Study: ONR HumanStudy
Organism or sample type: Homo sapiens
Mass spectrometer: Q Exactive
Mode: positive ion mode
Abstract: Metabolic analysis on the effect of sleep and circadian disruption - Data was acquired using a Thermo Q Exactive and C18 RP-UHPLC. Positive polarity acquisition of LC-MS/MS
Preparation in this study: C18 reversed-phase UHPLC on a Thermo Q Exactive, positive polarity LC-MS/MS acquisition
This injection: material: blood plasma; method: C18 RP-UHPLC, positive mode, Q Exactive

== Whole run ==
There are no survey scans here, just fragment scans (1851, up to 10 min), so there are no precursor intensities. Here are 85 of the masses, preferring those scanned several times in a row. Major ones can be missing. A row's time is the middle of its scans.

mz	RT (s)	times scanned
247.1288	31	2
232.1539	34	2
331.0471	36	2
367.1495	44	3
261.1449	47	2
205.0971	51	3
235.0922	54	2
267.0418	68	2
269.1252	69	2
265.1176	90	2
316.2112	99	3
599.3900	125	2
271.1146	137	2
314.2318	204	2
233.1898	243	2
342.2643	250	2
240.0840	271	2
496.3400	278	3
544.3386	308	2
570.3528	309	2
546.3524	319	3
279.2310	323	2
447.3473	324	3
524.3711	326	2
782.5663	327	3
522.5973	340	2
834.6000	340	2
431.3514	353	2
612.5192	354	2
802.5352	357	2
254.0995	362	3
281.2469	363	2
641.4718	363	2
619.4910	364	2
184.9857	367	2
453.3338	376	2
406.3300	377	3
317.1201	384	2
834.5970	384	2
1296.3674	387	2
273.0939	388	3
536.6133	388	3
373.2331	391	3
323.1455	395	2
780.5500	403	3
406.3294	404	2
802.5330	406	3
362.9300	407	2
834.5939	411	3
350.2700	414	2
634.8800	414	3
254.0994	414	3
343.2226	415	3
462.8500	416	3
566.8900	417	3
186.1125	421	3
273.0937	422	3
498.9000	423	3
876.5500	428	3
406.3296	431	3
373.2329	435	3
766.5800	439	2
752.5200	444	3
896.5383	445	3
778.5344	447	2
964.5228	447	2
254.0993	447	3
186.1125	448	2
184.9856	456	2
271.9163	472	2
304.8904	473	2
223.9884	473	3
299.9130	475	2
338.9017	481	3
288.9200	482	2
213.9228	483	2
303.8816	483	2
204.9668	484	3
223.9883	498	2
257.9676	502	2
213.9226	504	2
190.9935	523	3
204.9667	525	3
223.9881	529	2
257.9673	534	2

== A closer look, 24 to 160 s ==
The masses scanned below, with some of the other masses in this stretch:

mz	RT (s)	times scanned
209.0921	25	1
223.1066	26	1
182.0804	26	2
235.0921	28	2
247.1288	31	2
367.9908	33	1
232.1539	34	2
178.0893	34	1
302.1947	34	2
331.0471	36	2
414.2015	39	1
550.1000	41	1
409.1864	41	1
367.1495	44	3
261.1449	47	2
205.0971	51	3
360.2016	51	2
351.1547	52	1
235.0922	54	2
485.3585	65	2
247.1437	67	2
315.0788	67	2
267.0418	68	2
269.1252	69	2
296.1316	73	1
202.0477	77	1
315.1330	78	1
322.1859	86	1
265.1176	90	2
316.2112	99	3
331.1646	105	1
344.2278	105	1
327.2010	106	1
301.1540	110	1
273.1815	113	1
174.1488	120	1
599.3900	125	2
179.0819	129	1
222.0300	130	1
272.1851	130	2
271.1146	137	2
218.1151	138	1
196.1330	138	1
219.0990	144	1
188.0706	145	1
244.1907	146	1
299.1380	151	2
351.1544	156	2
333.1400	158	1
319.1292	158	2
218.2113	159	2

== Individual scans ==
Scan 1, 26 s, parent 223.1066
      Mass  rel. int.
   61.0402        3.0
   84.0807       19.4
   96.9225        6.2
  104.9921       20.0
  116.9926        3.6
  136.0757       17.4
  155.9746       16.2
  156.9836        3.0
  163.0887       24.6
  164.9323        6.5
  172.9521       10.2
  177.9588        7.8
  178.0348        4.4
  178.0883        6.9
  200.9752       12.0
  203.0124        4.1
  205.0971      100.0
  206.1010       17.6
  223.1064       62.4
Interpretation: Neutral losses: H2O to 205.0971. Tentative formulas, best first: C11H15N2O3+, score 0.77. Top candidate: [M+H]+ of C11H14N2O3. Assuming C11H15N2O3+: peaks explained: 205.0971 C11H13N2O2+, 136.0757 C8H10NO+, 84.0807 C5H10N+.

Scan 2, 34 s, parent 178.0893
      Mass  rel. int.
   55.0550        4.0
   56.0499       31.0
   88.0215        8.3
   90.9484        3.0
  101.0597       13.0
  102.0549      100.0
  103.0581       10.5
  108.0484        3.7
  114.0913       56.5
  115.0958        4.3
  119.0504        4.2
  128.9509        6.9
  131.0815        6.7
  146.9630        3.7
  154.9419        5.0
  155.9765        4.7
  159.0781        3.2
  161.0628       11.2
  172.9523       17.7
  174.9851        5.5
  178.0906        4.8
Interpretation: Tentative composition C7H16NO2S+.
Chance of each structure: Methionine ethyl ester, CCOC(=O)C(N)CCSC as [M+H]+: 0.15; [(3S)-3-amino-3-carboxypropyl]-ethyl-methylsulfanium, CC[S+](C)CCC(N)C(=O)O as [M+H]+: 0.06; other: 0.79
Fragment ions: 178.0906 C7H16NO2S+ precursor; 161.0628 C7H13O2S+ (NH3 lost); 114.0913 C6H12NO+ (CH4OS lost); 102.0549 C4H8NO2+ (C3H8S lost); 101.0597 C5H9O2+ (C2H7NS lost); 88.0215 C3H6NS+ (C4H10O2 lost); 56.0499 C3H6N+; 55.0550 C4H7+

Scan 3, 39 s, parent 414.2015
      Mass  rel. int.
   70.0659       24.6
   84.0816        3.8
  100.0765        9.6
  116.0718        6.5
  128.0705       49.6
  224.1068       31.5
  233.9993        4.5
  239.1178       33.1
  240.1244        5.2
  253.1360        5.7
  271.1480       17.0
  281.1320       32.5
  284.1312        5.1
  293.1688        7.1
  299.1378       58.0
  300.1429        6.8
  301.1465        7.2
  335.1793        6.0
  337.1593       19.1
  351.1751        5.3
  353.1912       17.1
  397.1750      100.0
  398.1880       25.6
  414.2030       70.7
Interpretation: Formula only (level 4): C17H33N3O5S, [M+Na]+.
Fragment ions: 414.2030 C17H33N3NaO5S+ precursor; 397.1750 C17H30N2NaO5S+ (NH3 lost); 337.1593 C17H25N2O3S+; 293.1688 C16H25N2OS+; 284.1312 C14H22NO3S+; 281.1320 C14H21N2O2S+; 240.1244 C12H18NO4+; 239.1178 C10H20N2NaOS+; 128.0705 C6H10NO2+; 116.0718 C5H10NO2+; 100.0765 C5H10NO+; 70.0659 C4H8N+

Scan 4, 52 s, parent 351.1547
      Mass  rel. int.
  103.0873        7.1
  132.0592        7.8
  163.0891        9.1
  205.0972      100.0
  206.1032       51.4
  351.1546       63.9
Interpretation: Neutral losses: C6H10O4 to 205.0972. Small ions: 103.0873 C4H11N2O+.

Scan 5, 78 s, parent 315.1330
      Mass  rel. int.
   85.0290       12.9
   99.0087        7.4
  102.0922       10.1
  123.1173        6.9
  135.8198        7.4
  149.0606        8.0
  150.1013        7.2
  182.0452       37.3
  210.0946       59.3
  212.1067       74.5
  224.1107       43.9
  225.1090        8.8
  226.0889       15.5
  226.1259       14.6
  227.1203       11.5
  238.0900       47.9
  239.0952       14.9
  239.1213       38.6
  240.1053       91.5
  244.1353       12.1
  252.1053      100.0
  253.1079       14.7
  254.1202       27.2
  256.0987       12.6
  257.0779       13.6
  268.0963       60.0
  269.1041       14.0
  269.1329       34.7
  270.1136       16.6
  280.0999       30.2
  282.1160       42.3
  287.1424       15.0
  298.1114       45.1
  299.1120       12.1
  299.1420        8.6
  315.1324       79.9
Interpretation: Tentative composition C17H19N2O4+. This spectrum alone may not be enough to confirm it.

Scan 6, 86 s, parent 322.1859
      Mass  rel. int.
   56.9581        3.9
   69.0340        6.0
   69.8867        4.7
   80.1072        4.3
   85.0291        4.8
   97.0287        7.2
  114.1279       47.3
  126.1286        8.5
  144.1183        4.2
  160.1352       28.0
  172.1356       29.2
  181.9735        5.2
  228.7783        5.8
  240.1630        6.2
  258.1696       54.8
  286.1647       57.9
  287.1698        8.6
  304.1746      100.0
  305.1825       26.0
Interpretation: Ion C14H28NO7+, likely [M+H]+ of C14H27NO7; structure open. Likely class: Carboxylic acids and derivatives.
Chance of each structure for C14H27NO7 [M+H]+: CCCCCCC(NCC1(O)OCC(O)C(O)C1O)C(=O)O (in silico): 0.14; CCCCCCC(NCC(=O)C(O)C(O)C(O)CO)C(=O)O (in silico): 0.05; other: 0.81
Fragment ions: 304.1746 C14H26NO6+ (H2O lost); 286.1647 C14H24NO5+ (2 H2O lost); 258.1696 C13H24NO4+ (CH2O2 + H2O lost); 126.1286 C8H16N+; 114.1279 C7H16N+; 97.0287 C5H5O2+; 85.0291 C4H5O2+; 69.0340 C4H5O+

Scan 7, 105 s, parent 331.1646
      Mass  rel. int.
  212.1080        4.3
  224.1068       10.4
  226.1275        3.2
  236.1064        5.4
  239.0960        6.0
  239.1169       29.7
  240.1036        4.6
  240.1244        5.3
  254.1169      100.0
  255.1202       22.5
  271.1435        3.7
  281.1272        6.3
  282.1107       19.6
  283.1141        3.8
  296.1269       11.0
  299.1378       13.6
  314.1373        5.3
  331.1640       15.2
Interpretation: Ion C18H23N2O4+, likely [M+H]+ of C18H22N2O4; structure open.
Fragment ions: 331.1640 C18H23N2O4+ precursor; 314.1373 C18H20NO4+ (NH3 lost); 299.1378 C17H19N2O3+ (CH4O lost); 296.1269 C18H18NO3+ (H2O + NH3 lost); 282.1107 C17H16NO3+; 281.1272 C17H17N2O2+; 254.1169 C16H16NO2+ (C2H7NO2 lost); 240.1244 C12H18NO4+ (C6H5N lost); 240.1036 C15H14NO2+ (C3H9NO2 lost); 239.1169 C15H15N2O+ (C3H8O3 lost); 236.1064 C16H14NO+; 224.1068 C15H14NO+; 212.1080 C14H14NO+

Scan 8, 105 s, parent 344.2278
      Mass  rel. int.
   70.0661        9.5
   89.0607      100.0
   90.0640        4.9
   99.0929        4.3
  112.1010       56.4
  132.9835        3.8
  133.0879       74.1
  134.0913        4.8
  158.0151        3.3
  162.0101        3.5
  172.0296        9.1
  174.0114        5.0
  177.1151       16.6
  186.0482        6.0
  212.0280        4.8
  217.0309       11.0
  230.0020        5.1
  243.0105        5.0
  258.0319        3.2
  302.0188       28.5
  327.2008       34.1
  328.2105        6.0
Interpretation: The ion is C14H34NO8+. Likely class: Organooxygen compounds.
Fragment ions: 327.2008 C14H31O8+ (NH3 lost); 177.1151 C11H15NO+•; 89.0607 C4H9O2+

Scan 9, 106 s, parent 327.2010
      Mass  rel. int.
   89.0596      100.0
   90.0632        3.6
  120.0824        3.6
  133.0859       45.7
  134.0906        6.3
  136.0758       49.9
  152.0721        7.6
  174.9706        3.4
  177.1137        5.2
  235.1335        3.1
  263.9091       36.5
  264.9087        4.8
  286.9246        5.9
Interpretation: heptaethylene glycol, OCCOCCOCCOCCOCCOCCOCCO; C14H30O8, [M+H]+. No standard was run. Likely class: Organooxygen compounds.
Chance of each structure for C14H30O8 [M+H]+: heptaethylene glycol, OCCOCCOCCOCCOCCOCCOCCO: 0.93; other: 0.07
Fragment ions: 133.0859 C6H13O3+ (piece *CCOCCOCCO); 89.0596 C4H9O2+ (piece *CCOCCO)

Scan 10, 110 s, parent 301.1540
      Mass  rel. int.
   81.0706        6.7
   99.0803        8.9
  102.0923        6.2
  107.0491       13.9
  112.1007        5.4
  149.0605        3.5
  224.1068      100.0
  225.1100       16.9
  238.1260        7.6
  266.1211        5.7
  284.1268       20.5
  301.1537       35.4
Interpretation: Ion C17H21N2O3+; neutral C17H20N2O3, RDBE 9; structure open.
Fragment ions: 301.1537 C17H21N2O3+ precursor; 284.1268 C17H18NO3+ (NH3 lost); 224.1068 C15H14NO+ (C2H7NO2 lost); 107.0491 C7H7O+; 102.0923 C5H12NO+; 99.0803 C6H11O+; 81.0706 C6H9+

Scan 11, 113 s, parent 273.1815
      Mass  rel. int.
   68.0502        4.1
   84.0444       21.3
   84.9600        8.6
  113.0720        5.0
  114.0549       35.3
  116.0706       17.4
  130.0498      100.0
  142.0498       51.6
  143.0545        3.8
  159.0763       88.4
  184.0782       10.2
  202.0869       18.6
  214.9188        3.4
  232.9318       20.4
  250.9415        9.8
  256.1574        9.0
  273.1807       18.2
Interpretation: Ion C13H25N2O4+, likely [M+H]+ of C13H24N2O4; structure open.
Chance of each structure for C13H24N2O4 [M+H]+: CCCCCC(=O)CCNC(CCC(N)=O)C(=O)O (in silico): 0.21; other: 0.79
Fragment ions: 273.1807 C13H25N2O4+ precursor; 159.0763 C6H11N2O3+; 142.0498 C6H8NO3+; 130.0498 C5H8NO3+; 116.0706 C5H10NO2+; 114.0549 C5H8NO2+; 113.0720 C5H9N2O+; 84.0444 C4H6NO+; 68.0502 C4H6N+

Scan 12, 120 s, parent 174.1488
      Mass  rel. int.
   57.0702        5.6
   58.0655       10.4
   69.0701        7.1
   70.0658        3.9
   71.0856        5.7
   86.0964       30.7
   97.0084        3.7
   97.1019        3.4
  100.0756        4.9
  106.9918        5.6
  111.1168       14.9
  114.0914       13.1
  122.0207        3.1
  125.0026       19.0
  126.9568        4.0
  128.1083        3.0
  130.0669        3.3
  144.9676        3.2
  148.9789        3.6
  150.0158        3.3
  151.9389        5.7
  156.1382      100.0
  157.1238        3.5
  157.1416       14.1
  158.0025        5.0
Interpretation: Ion C9H20NO2+, likely [M+H]+ of C9H19NO2; structure open.
Fragment ions: 156.1382 C9H18NO+ (H2O lost); 114.0914 C6H12NO+ (C3H8O lost); 111.1168 C8H15+ (CH5NO2 lost); 100.0756 C5H10NO+ (C4H10O lost); 86.0964 C5H12N+ (C4H8O2 lost); 71.0856 C5H11+; 69.0701 C5H9+; 58.0655 C3H8N+; 57.0702 C4H9+

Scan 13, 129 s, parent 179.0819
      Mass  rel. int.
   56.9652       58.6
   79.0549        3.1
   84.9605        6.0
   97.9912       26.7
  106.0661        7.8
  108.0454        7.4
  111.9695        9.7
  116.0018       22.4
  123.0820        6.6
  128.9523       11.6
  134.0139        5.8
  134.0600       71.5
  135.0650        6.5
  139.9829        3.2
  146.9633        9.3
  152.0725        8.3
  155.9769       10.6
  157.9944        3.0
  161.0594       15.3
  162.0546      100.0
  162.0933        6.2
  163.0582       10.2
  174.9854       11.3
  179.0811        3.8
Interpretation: The ion is C9H11N2O2+.
Fragment ions: 179.0811 C9H11N2O2+ precursor; 162.0546 C9H8NO2+ (NH3 lost); 134.0600 C8H8NO+ (CH3NO lost); 108.0454 C6H6NO+ (C3H5NO lost); 106.0661 C7H8N+ (C2H3NO2 lost)

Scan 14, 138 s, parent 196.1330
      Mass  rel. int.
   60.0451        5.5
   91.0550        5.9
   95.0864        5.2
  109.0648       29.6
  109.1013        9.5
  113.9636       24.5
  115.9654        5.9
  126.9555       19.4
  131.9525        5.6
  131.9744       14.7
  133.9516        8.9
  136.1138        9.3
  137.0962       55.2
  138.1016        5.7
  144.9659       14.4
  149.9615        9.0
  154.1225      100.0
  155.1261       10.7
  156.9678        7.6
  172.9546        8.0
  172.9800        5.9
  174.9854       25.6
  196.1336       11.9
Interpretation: The ion is C11H18NO2+. This scan alone may not settle the call.
Fragment ions: 196.1336 C11H18NO2+ precursor; 154.1225 C9H16NO+ (C2H2O lost); 137.0962 C9H13O+ (C2H5NO lost); 109.1013 C8H13+ (C3H5NO2 lost); 109.0648 C7H9O+ (C4H9NO lost); 95.0864 C7H11+; 91.0550 C7H7+; 60.0451 C2H6NO+

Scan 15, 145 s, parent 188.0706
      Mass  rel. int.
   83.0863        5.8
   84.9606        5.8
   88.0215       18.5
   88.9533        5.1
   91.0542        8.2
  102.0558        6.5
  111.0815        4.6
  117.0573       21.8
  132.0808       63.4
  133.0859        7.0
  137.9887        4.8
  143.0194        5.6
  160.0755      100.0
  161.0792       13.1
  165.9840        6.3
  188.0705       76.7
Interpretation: The ion is C11H10NO2+.
Fragment ions: 188.0705 C11H10NO2+ precursor; 160.0755 C10H10NO+ (CO lost); 132.0808 C9H10N+ (C2O2 lost); 117.0573 C8H7N+•; 91.0542 C7H7+ (C4H3NO2 lost)

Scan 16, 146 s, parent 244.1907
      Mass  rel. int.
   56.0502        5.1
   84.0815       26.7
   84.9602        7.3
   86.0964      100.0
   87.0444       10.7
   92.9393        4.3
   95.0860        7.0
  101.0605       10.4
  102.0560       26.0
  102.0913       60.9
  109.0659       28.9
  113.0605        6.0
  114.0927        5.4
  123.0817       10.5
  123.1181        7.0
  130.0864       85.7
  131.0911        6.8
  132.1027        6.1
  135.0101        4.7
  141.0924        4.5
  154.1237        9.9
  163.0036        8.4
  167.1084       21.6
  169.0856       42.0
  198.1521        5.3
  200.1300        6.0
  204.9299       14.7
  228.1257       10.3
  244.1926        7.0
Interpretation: Ion C13H26NO3+, likely [M+H]+ of C13H25NO3; structure open.
Fragment ions: 244.1926 C13H26NO3+ precursor; 154.1237 C9H16NO+ (C4H10O2 lost); 132.1027 C6H14NO2+; 130.0864 C6H12NO2+; 113.0605 C6H9O2+; 109.0659 C7H9O+; 102.0913 C5H12NO+; 102.0560 C4H8NO2+; 101.0605 C5H9O2+; 95.0860 C7H11+; 87.0444 C4H7O2+; 86.0964 C5H12N+; 84.0815 C5H10N+; 56.0502 C3H6N+

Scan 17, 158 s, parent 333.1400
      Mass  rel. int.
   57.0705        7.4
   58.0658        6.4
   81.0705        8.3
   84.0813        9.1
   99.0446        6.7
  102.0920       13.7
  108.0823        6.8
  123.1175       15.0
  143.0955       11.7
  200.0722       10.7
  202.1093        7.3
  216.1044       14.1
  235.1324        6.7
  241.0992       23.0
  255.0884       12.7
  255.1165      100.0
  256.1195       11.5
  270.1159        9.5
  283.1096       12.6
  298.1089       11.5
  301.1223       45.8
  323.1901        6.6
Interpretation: Small ions: 123.1175 C9H15+, 102.0920 C5H12NO+, 99.0446 C5H7O2+, 84.0813 C5H10N+, 81.0705 C6H9+, 58.0658 C3H8N+, 57.0705 C4H9+.

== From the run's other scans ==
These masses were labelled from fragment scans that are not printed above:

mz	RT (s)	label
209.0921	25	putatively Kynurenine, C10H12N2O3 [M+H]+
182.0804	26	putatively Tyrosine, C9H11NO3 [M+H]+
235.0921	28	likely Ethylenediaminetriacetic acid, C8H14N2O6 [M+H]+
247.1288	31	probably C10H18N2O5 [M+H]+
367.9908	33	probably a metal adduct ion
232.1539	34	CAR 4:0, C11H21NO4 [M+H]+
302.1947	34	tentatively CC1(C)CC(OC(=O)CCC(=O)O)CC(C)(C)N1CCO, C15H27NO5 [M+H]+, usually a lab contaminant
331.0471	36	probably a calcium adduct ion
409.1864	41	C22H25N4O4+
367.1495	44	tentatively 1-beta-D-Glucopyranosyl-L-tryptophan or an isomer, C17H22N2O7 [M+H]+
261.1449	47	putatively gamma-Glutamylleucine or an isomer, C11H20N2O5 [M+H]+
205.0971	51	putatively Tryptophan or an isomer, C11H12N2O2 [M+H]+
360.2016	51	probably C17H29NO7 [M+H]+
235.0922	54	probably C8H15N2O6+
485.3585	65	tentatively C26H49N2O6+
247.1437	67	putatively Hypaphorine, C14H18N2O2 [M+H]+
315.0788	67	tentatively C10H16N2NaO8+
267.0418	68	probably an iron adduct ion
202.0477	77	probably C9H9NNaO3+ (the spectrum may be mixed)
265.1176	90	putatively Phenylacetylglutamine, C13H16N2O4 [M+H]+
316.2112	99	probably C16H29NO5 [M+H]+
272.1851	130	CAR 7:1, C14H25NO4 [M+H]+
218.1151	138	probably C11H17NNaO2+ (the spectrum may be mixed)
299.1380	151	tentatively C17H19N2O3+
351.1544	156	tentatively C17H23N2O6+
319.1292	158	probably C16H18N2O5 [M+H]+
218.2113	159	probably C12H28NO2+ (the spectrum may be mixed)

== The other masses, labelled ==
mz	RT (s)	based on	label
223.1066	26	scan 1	unknown
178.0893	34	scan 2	tentatively C7H16NO2S+
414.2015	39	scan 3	probably C17H33N3O5S [M+Na]+
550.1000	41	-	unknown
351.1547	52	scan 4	unknown
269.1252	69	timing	probably [M+Na]+ of the molecule that gives 247.1437 (putatively Hypaphorine)
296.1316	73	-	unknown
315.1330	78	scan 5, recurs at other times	tentatively C17H19N2O4+ (perhaps background, or a peak's tail)
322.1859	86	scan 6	probably C14H27NO7 [M+H]+
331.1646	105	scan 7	probably C18H22N2O4 [M+H]+
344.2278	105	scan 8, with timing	probably [M+NH4]+ of the molecule that gives 327.2010 (heptaethylene glycol), usually a lab contaminant
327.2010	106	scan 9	heptaethylene glycol, C14H30O8 [M+H]+, usually a lab contaminant
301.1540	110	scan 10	C17H21N2O3+
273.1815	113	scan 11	probably C13H24N2O4 [M+H]+
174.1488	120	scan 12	probably C9H19NO2 [M+H]+
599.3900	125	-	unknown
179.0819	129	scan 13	C9H11N2O2+
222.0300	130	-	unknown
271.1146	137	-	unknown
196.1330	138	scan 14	probably C11H18NO2+
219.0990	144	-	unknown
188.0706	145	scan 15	C11H10NO2+
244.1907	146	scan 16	probably C13H25NO3 [M+H]+
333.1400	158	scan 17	unknown

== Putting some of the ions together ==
- At 67 s, 2 masses probably come from one molecule, putatively Hypaphorine (C14H18N2O2): 247.1437 [M+H]+ and 269.1252 [M+Na]+.
- At 106 s, 2 masses probably come from one molecule, heptaethylene glycol (C14H30O8), usually a lab contaminant: 327.2010 [M+H]+ and 344.2278 [M+NH4]+.